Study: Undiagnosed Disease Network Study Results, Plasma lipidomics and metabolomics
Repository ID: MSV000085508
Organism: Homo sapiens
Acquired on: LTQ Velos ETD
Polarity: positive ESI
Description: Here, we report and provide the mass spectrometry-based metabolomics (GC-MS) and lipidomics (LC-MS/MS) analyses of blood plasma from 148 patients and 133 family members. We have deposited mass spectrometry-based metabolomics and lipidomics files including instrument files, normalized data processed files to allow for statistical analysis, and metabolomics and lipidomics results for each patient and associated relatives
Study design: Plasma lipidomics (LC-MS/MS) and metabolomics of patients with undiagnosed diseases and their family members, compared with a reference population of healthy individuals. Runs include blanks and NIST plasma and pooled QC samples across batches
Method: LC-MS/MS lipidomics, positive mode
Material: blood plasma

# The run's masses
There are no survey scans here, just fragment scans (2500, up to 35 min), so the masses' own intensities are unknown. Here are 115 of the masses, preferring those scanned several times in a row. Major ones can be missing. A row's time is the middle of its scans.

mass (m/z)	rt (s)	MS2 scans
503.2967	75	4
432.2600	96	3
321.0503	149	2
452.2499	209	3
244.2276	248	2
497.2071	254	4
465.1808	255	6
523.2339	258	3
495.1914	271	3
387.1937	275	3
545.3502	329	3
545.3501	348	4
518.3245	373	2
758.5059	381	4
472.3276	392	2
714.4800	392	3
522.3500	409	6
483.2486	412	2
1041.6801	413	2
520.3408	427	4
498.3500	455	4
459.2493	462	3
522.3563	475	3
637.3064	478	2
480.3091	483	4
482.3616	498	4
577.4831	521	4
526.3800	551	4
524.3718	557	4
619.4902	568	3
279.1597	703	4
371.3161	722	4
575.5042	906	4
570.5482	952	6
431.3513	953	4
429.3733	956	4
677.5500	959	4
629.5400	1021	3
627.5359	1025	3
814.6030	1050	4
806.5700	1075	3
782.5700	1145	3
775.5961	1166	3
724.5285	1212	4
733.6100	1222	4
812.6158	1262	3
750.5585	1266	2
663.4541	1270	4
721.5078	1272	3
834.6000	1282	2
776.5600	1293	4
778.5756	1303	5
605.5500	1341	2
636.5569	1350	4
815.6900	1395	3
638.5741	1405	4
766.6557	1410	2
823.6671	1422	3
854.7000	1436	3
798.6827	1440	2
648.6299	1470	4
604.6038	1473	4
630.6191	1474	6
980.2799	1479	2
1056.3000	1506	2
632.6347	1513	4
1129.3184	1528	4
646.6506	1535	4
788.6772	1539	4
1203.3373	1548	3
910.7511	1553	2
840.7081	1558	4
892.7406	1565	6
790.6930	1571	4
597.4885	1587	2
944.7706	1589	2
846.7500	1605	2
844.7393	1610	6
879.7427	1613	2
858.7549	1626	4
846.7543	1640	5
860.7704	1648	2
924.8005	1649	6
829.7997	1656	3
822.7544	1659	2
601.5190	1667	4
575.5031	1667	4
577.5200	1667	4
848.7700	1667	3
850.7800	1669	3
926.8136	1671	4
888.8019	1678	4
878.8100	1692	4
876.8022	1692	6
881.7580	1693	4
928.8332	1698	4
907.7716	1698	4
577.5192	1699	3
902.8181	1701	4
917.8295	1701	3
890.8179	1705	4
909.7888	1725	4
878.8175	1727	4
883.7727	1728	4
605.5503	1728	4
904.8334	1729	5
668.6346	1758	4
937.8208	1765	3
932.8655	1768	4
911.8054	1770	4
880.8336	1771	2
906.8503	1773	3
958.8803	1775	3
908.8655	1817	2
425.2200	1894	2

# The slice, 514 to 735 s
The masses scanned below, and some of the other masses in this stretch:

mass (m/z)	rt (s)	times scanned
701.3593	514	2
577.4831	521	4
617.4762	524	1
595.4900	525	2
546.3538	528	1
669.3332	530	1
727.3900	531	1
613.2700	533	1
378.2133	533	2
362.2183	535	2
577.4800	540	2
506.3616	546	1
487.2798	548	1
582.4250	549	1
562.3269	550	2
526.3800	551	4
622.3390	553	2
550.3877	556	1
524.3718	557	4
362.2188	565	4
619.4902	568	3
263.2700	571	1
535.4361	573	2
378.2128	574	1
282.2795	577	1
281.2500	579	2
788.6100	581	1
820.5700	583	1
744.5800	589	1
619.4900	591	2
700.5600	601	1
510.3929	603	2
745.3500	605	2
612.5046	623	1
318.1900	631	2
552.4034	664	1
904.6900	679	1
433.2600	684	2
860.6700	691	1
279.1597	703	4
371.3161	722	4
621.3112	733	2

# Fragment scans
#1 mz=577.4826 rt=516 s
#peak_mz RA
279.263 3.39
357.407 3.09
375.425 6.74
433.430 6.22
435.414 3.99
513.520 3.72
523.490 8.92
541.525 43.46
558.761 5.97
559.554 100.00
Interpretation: The ion is C36H65O5+. This scan alone may not settle the call. Some main peaks are unassigned, so the spectrum may be mixed.

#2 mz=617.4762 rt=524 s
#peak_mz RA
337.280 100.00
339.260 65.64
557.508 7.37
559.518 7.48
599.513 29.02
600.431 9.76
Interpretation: Tentative composition C36H66NaO6+. Another ion of the same compound would help confirm this.

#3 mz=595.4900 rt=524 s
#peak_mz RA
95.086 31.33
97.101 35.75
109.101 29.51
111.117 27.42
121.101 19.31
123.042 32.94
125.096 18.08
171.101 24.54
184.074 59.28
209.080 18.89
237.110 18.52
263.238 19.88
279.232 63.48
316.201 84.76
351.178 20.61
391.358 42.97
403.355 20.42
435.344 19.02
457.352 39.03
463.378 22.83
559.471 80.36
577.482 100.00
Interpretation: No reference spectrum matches. Tentative formulas, best first: C31H67N2O8+ 0.40; C34H68NaO6+ 0.09. Losses from the precursor: 2 H2O to 559.471. Fragments with one fitting formula: 121.101 C9H13+, 111.117 C8H15+, 109.101 C8H13+, 97.101 C7H13+, 95.086 C7H11+.

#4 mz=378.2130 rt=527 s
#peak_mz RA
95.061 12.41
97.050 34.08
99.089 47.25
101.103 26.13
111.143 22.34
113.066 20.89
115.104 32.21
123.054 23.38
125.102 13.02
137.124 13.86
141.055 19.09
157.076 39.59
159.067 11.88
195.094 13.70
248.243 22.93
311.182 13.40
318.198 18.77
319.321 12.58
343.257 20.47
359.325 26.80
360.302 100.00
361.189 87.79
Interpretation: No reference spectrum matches. No formula scored well. Fragments with one fitting formula: 157.076 C10H9N2+, 141.055 C7H9O3+, 95.061 C5H7N2+.

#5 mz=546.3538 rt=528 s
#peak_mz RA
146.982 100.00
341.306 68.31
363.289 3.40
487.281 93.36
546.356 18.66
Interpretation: Probably LPC 18:0, C26H54NO7P, as [M+Na]+.
Fragment ions: m/z 146.982 C2H5NaO4P+; m/z 341.306 C21H41O3+; m/z 487.281 C23H45NaO7P+ (C3H9N lost); m/z 546.356 C26H54NNaO7P+ precursor

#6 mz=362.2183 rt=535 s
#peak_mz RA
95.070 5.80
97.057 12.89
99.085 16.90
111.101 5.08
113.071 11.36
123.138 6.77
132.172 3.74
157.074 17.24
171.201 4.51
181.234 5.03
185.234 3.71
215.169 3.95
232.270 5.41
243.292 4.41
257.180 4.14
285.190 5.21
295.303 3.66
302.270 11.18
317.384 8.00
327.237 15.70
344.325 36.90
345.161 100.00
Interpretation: The ion is C17H32NO7+. This scan alone may not settle the call.

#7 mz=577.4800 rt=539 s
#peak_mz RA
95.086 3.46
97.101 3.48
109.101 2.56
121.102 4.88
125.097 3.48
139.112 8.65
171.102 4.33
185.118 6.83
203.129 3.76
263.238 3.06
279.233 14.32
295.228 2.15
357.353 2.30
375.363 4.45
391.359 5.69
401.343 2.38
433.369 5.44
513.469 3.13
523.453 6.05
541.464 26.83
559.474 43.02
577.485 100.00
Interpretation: The ion is C36H65O5+.
Fragment ions: m/z 95.086 C7H11+; m/z 97.101 C7H13+; m/z 109.101 C8H13+; m/z 121.102 C9H13+; m/z 125.097 C8H13O+; m/z 139.112 C9H15O+; m/z 171.102 C9H15O3+; m/z 185.118 C10H17O3+; m/z 203.129 C10H19O4+; m/z 263.238 C18H31O+; m/z 279.233 C18H31O2+; m/z 295.228 C18H31O3+; m/z 357.353 C26H45+; m/z 375.363 C26H47O+; m/z 391.359 C26H47O2+ (C10H18O3 lost); m/z 401.343 C27H45O2+ (C9H20O3 lost); m/z 433.369 C28H49O3+ (C8H16O2 lost); m/z 513.469 C35H61O2+ (CH2O2 + H2O lost); m/z 523.453 C36H59O2+ (3 H2O lost); m/z 541.464 C36H61O3+ (2 H2O lost); m/z 559.474 C36H63O4+ (H2O lost); m/z 577.485 C36H65O5+ precursor

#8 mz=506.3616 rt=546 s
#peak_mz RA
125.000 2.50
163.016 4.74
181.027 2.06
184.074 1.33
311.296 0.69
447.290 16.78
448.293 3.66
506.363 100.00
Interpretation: LPC O-18:2, C26H52NO6P, [M+H]+ (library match).
Fragment ions: m/z 125.000 C2H6O4P+; m/z 163.016 C5H8O4P+; m/z 181.027 C5H10O5P+; m/z 184.074 C5H15NO4P+; m/z 447.290 C23H44O6P+ (C3H9N lost); m/z 506.363 C26H53NO6P+ precursor

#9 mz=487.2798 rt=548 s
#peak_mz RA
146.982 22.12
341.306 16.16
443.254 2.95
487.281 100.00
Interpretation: Likely formula C23H45O7P ([M+Na]+, ion C23H45NaO7P+). Class: Glycerophospholipids.
Structure candidates for C23H45O7P [M+Na]+, most likely first: CCCCCCCCCCCCCCCCCC(=O)OCC(O)COP1(=O)OCCO1 (in silico): 19%; not listed: 81%
Fragment ions: m/z 146.982 C2H5NaO4P+; m/z 341.306 C21H41O3+ (C2H4NaO4P lost); m/z 443.254 C21H41NaO6P+ (C2H4O lost); m/z 487.281 C23H45NaO7P+ precursor

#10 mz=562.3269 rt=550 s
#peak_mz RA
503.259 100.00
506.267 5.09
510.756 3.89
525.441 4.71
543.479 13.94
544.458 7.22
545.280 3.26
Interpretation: The ion is C26H54KNO7P+. This scan alone may not settle the call. Some main peaks are unassigned, so the spectrum may be mixed.

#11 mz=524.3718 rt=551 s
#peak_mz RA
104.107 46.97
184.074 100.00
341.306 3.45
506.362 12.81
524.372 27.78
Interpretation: LPC 18:0, C26H54NO7P, [M+H]+; lysophosphatidylcholine by its class-specific fragments.
Fragment ions: m/z 104.107 C5H14NO+; m/z 184.074 C5H15NO4P+; m/z 506.362 C26H53NO6P+ (H2O lost); m/z 524.372 C26H55NO7P+ precursor

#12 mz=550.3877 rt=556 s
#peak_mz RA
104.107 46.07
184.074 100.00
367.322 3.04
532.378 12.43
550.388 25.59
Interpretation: [M+H]+ of LPC 20:1, C28H56NO7P (rule-based lipid annotation).
Fragment ions: m/z 104.107 C5H14NO+; m/z 184.074 C5H15NO4P+; m/z 532.378 C28H55NO6P+ (H2O lost); m/z 550.388 C28H57NO7P+ precursor

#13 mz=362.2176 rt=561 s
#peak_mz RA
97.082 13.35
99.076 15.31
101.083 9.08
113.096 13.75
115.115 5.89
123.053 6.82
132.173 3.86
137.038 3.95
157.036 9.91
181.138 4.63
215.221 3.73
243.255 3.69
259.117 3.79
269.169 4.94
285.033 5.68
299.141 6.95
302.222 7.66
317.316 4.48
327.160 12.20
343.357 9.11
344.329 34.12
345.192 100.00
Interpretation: Likely formula C17H28O7 ([M+NH4]+, ion C17H32NO7+). This scan alone may not settle the call.
Fragment ions: m/z 113.096 C7H13O+; m/z 345.192 C17H29O7+ (NH3 lost)

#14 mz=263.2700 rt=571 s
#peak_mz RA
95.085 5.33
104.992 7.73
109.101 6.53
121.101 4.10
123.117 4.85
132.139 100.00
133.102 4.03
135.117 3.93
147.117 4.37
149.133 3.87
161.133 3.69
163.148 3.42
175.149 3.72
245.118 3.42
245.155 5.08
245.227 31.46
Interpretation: Tentative composition C14H35N2O2+.
Fragment ions: m/z 95.085 C7H11+; m/z 109.101 C8H13+; m/z 121.101 C9H13+; m/z 123.117 C9H15+; m/z 132.139 C7H18NO+ (C7H17NO lost)

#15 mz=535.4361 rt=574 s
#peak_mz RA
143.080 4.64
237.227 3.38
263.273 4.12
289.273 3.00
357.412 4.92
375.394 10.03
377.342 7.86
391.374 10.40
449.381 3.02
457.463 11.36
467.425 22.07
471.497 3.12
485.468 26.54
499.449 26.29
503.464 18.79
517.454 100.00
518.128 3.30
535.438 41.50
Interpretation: Tentative composition C33H59O5+. This scan alone may not settle the call. Some main peaks are unassigned, so the spectrum may be mixed.

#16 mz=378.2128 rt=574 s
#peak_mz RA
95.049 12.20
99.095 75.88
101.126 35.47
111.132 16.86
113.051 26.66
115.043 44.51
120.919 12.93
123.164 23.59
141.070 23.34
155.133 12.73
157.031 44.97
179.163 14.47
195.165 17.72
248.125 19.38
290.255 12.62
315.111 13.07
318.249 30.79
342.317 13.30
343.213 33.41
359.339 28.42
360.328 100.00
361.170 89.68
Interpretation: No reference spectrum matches. No formula scored well. Fragments with one fitting formula: 141.070 C11H9+, 95.049 C6H7O+.

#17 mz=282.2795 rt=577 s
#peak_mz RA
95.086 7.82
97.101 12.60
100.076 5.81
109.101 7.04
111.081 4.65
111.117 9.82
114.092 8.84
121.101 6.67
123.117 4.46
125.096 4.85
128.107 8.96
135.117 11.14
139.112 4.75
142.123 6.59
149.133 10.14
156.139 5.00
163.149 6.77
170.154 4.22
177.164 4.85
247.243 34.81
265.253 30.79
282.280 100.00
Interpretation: Tentatively the lipid FA 18:1 amide (C18H35NO, [M+H]+).
Fragment ions: m/z 95.086 C7H11+ (C11H25NO lost); m/z 97.101 C7H13+ (C11H23NO lost); m/z 100.076 C5H10NO+ (C13H26 lost); m/z 109.101 C8H13+ (C10H23NO lost); m/z 111.081 C7H11O+ (C11H25N lost); m/z 111.117 C8H15+ (C10H21NO lost); m/z 114.092 C6H12NO+ (C12H24 lost); m/z 121.101 C9H13+; m/z 123.117 C9H15+ (C9H21NO lost); m/z 125.096 C8H13O+ (C10H23N lost); m/z 128.107 C7H14NO+ (C11H22 lost); m/z 135.117 C10H15+; m/z 139.112 C9H15O+ (C9H21N lost); m/z 142.123 C8H16NO+ (C10H20 lost); m/z 149.133 C11H17+; m/z 156.139 C9H18NO+ (C9H18 lost); m/z 170.154 C10H20NO+ (C8H16 lost); m/z 247.243 C18H31+ (H2O + NH3 lost); m/z 265.253 C18H33O+ (NH3 lost); m/z 282.280 C18H36NO+ precursor

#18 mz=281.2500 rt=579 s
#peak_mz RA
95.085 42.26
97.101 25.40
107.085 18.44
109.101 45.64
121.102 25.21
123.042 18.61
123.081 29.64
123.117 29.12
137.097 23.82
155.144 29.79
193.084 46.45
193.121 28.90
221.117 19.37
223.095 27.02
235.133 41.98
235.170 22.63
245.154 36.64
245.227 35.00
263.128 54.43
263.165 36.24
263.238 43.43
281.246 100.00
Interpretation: Tentative composition C18H33O2+.
Fragment ions: m/z 95.085 C7H11+ (C11H22O2 lost); m/z 97.101 C7H13+ (C11H20O2 lost); m/z 107.085 C8H11+ (C10H22O2 lost); m/z 109.101 C8H13+ (C10H20O2 lost); m/z 121.102 C9H13+ (C9H20O2 lost); m/z 123.081 C8H11O+ (C10H22O lost); m/z 123.117 C9H15+ (C9H18O2 lost); m/z 137.097 C9H13O+ (C9H20O lost); m/z 155.144 C10H19O+ (C8H14O lost); m/z 245.227 C18H29+ (2 H2O lost); m/z 263.238 C18H31O+ (H2O lost); m/z 281.246 C18H33O2+ precursor

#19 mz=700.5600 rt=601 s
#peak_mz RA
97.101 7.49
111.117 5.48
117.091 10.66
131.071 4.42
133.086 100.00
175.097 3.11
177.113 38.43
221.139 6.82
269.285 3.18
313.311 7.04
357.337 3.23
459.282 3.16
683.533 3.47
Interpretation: Likely formula C36H74O11 ([M+NH4]+, ion C36H78NO11+).
Structure candidates for C36H74O11 [M+NH4]+, most likely first: CCCCCCCCCCCCCCCCOCCOCCOCCOCCOCCOCCOCCOCCOCCOCCO: 50%; not listed: 50%
Fragment ions: m/z 97.101 C7H13+; m/z 111.117 C8H15+; m/z 117.091 C6H13O2+; m/z 131.071 C6H11O3+; m/z 133.086 C6H13O3+; m/z 177.113 C8H17O4+; m/z 221.139 C10H21O5+; m/z 313.311 C20H41O2+

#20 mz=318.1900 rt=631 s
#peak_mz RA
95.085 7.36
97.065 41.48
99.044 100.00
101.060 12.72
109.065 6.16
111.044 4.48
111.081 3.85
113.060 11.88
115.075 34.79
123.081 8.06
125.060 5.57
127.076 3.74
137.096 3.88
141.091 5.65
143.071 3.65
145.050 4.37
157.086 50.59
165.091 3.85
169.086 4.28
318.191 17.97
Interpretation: Likely formula C15H24O6 ([M+NH4]+, ion C15H28NO6+).
Fragment ions: m/z 95.085 C7H11+; m/z 97.065 C6H9O+; m/z 99.044 C5H7O2+; m/z 101.060 C5H9O2+; m/z 109.065 C7H9O+; m/z 111.044 C6H7O2+; m/z 113.060 C6H9O2+; m/z 115.075 C6H11O2+; m/z 123.081 C8H11O+ (C7H17NO5 lost); m/z 125.060 C7H9O2+ (C8H19NO4 lost); m/z 141.091 C8H13O2+ (C7H15NO4 lost); m/z 145.050 C6H9O4+ (C9H19NO2 lost); m/z 157.086 C8H13O3+ (C7H15NO3 lost); m/z 169.086 C9H13O3+ (C6H15NO3 lost); m/z 318.191 C15H28NO6+ precursor

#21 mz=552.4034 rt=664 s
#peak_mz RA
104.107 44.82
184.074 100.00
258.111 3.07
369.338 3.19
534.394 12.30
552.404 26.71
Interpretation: [M+H]+ of LPC 20:0, C28H58NO7P (rule-based lipid annotation).
Fragment ions: m/z 104.107 C5H14NO+; m/z 184.074 C5H15NO4P+; m/z 534.394 C28H57NO6P+ (H2O lost); m/z 552.404 C28H59NO7P+ precursor

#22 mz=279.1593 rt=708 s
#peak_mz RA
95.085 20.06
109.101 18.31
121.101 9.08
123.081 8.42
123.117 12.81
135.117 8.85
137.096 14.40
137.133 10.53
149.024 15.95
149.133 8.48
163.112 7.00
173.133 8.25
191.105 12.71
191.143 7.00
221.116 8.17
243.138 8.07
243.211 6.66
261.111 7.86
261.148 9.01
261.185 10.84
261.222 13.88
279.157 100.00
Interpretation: The ion is C16H23O4+.
Structure candidates for C16H22O4 [M+H]+, most likely first: Dibutyl phthalate, CCCCOC(=O)c1ccccc1C(=O)OCCCC: 12%; not listed: 88%
Fragment ions: m/z 95.085 C7H11+ (C9H12O4 lost); m/z 109.101 C8H13+ (C8H10O4 lost); m/z 121.101 C9H13+ (C7H10O4 lost); m/z 123.081 C8H11O+ (C8H12O3 lost); m/z 123.117 C9H15+ (C7H8O4 lost); m/z 135.117 C10H15+ (C6H8O4 lost); m/z 137.096 C9H13O+ (C7H10O3 lost); m/z 137.133 C10H17+ (C6H6O4 lost); m/z 149.024 C8H5O3+ (C8H18O lost); m/z 149.133 C11H17+ (C5H6O4 lost); m/z 163.112 C11H15O+ (C5H8O3 lost); m/z 173.133 C13H17+ (C3H6O4 lost); m/z 191.143 C13H19O+ (C3H4O3 lost); m/z 243.138 C16H19O2+ (2 H2O lost); m/z 261.148 C16H21O3+ (H2O lost); m/z 279.157 C16H23O4+ precursor

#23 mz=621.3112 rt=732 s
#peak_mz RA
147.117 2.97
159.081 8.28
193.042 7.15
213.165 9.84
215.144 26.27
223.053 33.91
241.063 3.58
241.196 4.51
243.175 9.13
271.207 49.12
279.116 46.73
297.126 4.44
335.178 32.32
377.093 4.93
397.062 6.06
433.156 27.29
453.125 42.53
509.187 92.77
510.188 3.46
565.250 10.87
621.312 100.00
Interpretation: Likely formula C33H50O7P2 ([M+H]+, ion C33H51O7P2+).
Fragment ions: m/z 159.081 C11H11O+; m/z 213.165 C16H21+; m/z 215.144 C15H19O+; m/z 223.053 C11H12O3P+; m/z 241.196 C18H25+; m/z 243.175 C17H23O+; m/z 271.207 C19H27O+; m/z 279.116 C15H20O3P+; m/z 297.126 C15H22O4P+; m/z 335.178 C19H28O3P+; m/z 377.093 C15H23O7P2+; m/z 397.062 C17H19O7P2+; m/z 433.156 C19H31O7P2+ (C14H20 lost); m/z 453.125 C21H27O7P2+ (C12H24 lost); m/z 509.187 C25H35O7P2+ (C8H16 lost); m/z 565.250 C29H43O7P2+ (C4H8 lost); m/z 621.312 C33H51O7P2+ precursor

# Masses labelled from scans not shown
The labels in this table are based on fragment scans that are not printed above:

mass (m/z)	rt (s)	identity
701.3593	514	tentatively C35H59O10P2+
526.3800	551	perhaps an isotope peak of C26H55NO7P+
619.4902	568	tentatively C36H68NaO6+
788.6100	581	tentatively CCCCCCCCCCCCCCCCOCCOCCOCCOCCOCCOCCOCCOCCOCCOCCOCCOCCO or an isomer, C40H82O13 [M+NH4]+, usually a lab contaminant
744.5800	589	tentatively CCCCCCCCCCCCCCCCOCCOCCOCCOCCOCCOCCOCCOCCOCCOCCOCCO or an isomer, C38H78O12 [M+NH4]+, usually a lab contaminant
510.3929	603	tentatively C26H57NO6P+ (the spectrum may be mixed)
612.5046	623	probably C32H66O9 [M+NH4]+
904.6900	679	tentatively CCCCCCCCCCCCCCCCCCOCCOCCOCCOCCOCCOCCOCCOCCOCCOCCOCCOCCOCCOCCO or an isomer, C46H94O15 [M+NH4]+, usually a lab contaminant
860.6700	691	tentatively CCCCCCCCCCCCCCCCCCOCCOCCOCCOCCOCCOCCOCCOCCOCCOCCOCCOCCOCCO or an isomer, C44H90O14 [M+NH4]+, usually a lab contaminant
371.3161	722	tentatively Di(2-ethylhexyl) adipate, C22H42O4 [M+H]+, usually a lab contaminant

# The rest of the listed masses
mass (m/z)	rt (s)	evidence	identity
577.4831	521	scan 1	probably C36H65O5+ (the spectrum may be mixed)
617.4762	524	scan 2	tentatively C36H66NaO6+
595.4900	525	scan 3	unlabelled
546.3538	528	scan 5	likely LPC 18:0, C26H54NO7P [M+Na]+
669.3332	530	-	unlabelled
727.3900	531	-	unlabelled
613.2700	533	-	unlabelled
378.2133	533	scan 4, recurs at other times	unlabelled (perhaps background, or a peak's tail)
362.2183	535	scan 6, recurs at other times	probably C17H32NO7+ (perhaps background, or a peak's tail)
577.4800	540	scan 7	C36H65O5+
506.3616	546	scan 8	putatively LPC O-18:2, C26H52NO6P [M+H]+
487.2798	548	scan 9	probably C23H45O7P [M+Na]+
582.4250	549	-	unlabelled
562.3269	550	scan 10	probably C26H54KNO7P+ (the spectrum may be mixed)
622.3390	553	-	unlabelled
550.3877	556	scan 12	LPC 20:1, C28H56NO7P [M+H]+
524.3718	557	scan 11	LPC 18:0, C26H54NO7P [M+H]+
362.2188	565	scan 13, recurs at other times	probably C17H28O7 [M+NH4]+ (perhaps background, or a peak's tail)
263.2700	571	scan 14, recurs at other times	tentatively C14H35N2O2+ (perhaps background, or a peak's tail)
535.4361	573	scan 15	tentatively C33H59O5+ (the spectrum may be mixed)
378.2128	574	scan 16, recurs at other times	unlabelled (perhaps background, or a peak's tail)
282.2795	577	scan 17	tentatively FA 18:1 amide, C18H35NO [M+H]+, usually a lab contaminant
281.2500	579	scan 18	tentatively C18H33O2+
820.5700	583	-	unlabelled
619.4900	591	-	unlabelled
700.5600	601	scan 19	probably C36H74O11 [M+NH4]+
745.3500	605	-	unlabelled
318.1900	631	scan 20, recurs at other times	probably C15H24O6 [M+NH4]+ (perhaps background, or a peak's tail)
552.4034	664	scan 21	LPC 20:0, C28H58NO7P [M+H]+
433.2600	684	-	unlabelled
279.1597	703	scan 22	C16H23O4+
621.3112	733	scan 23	probably C33H50O7P2 [M+H]+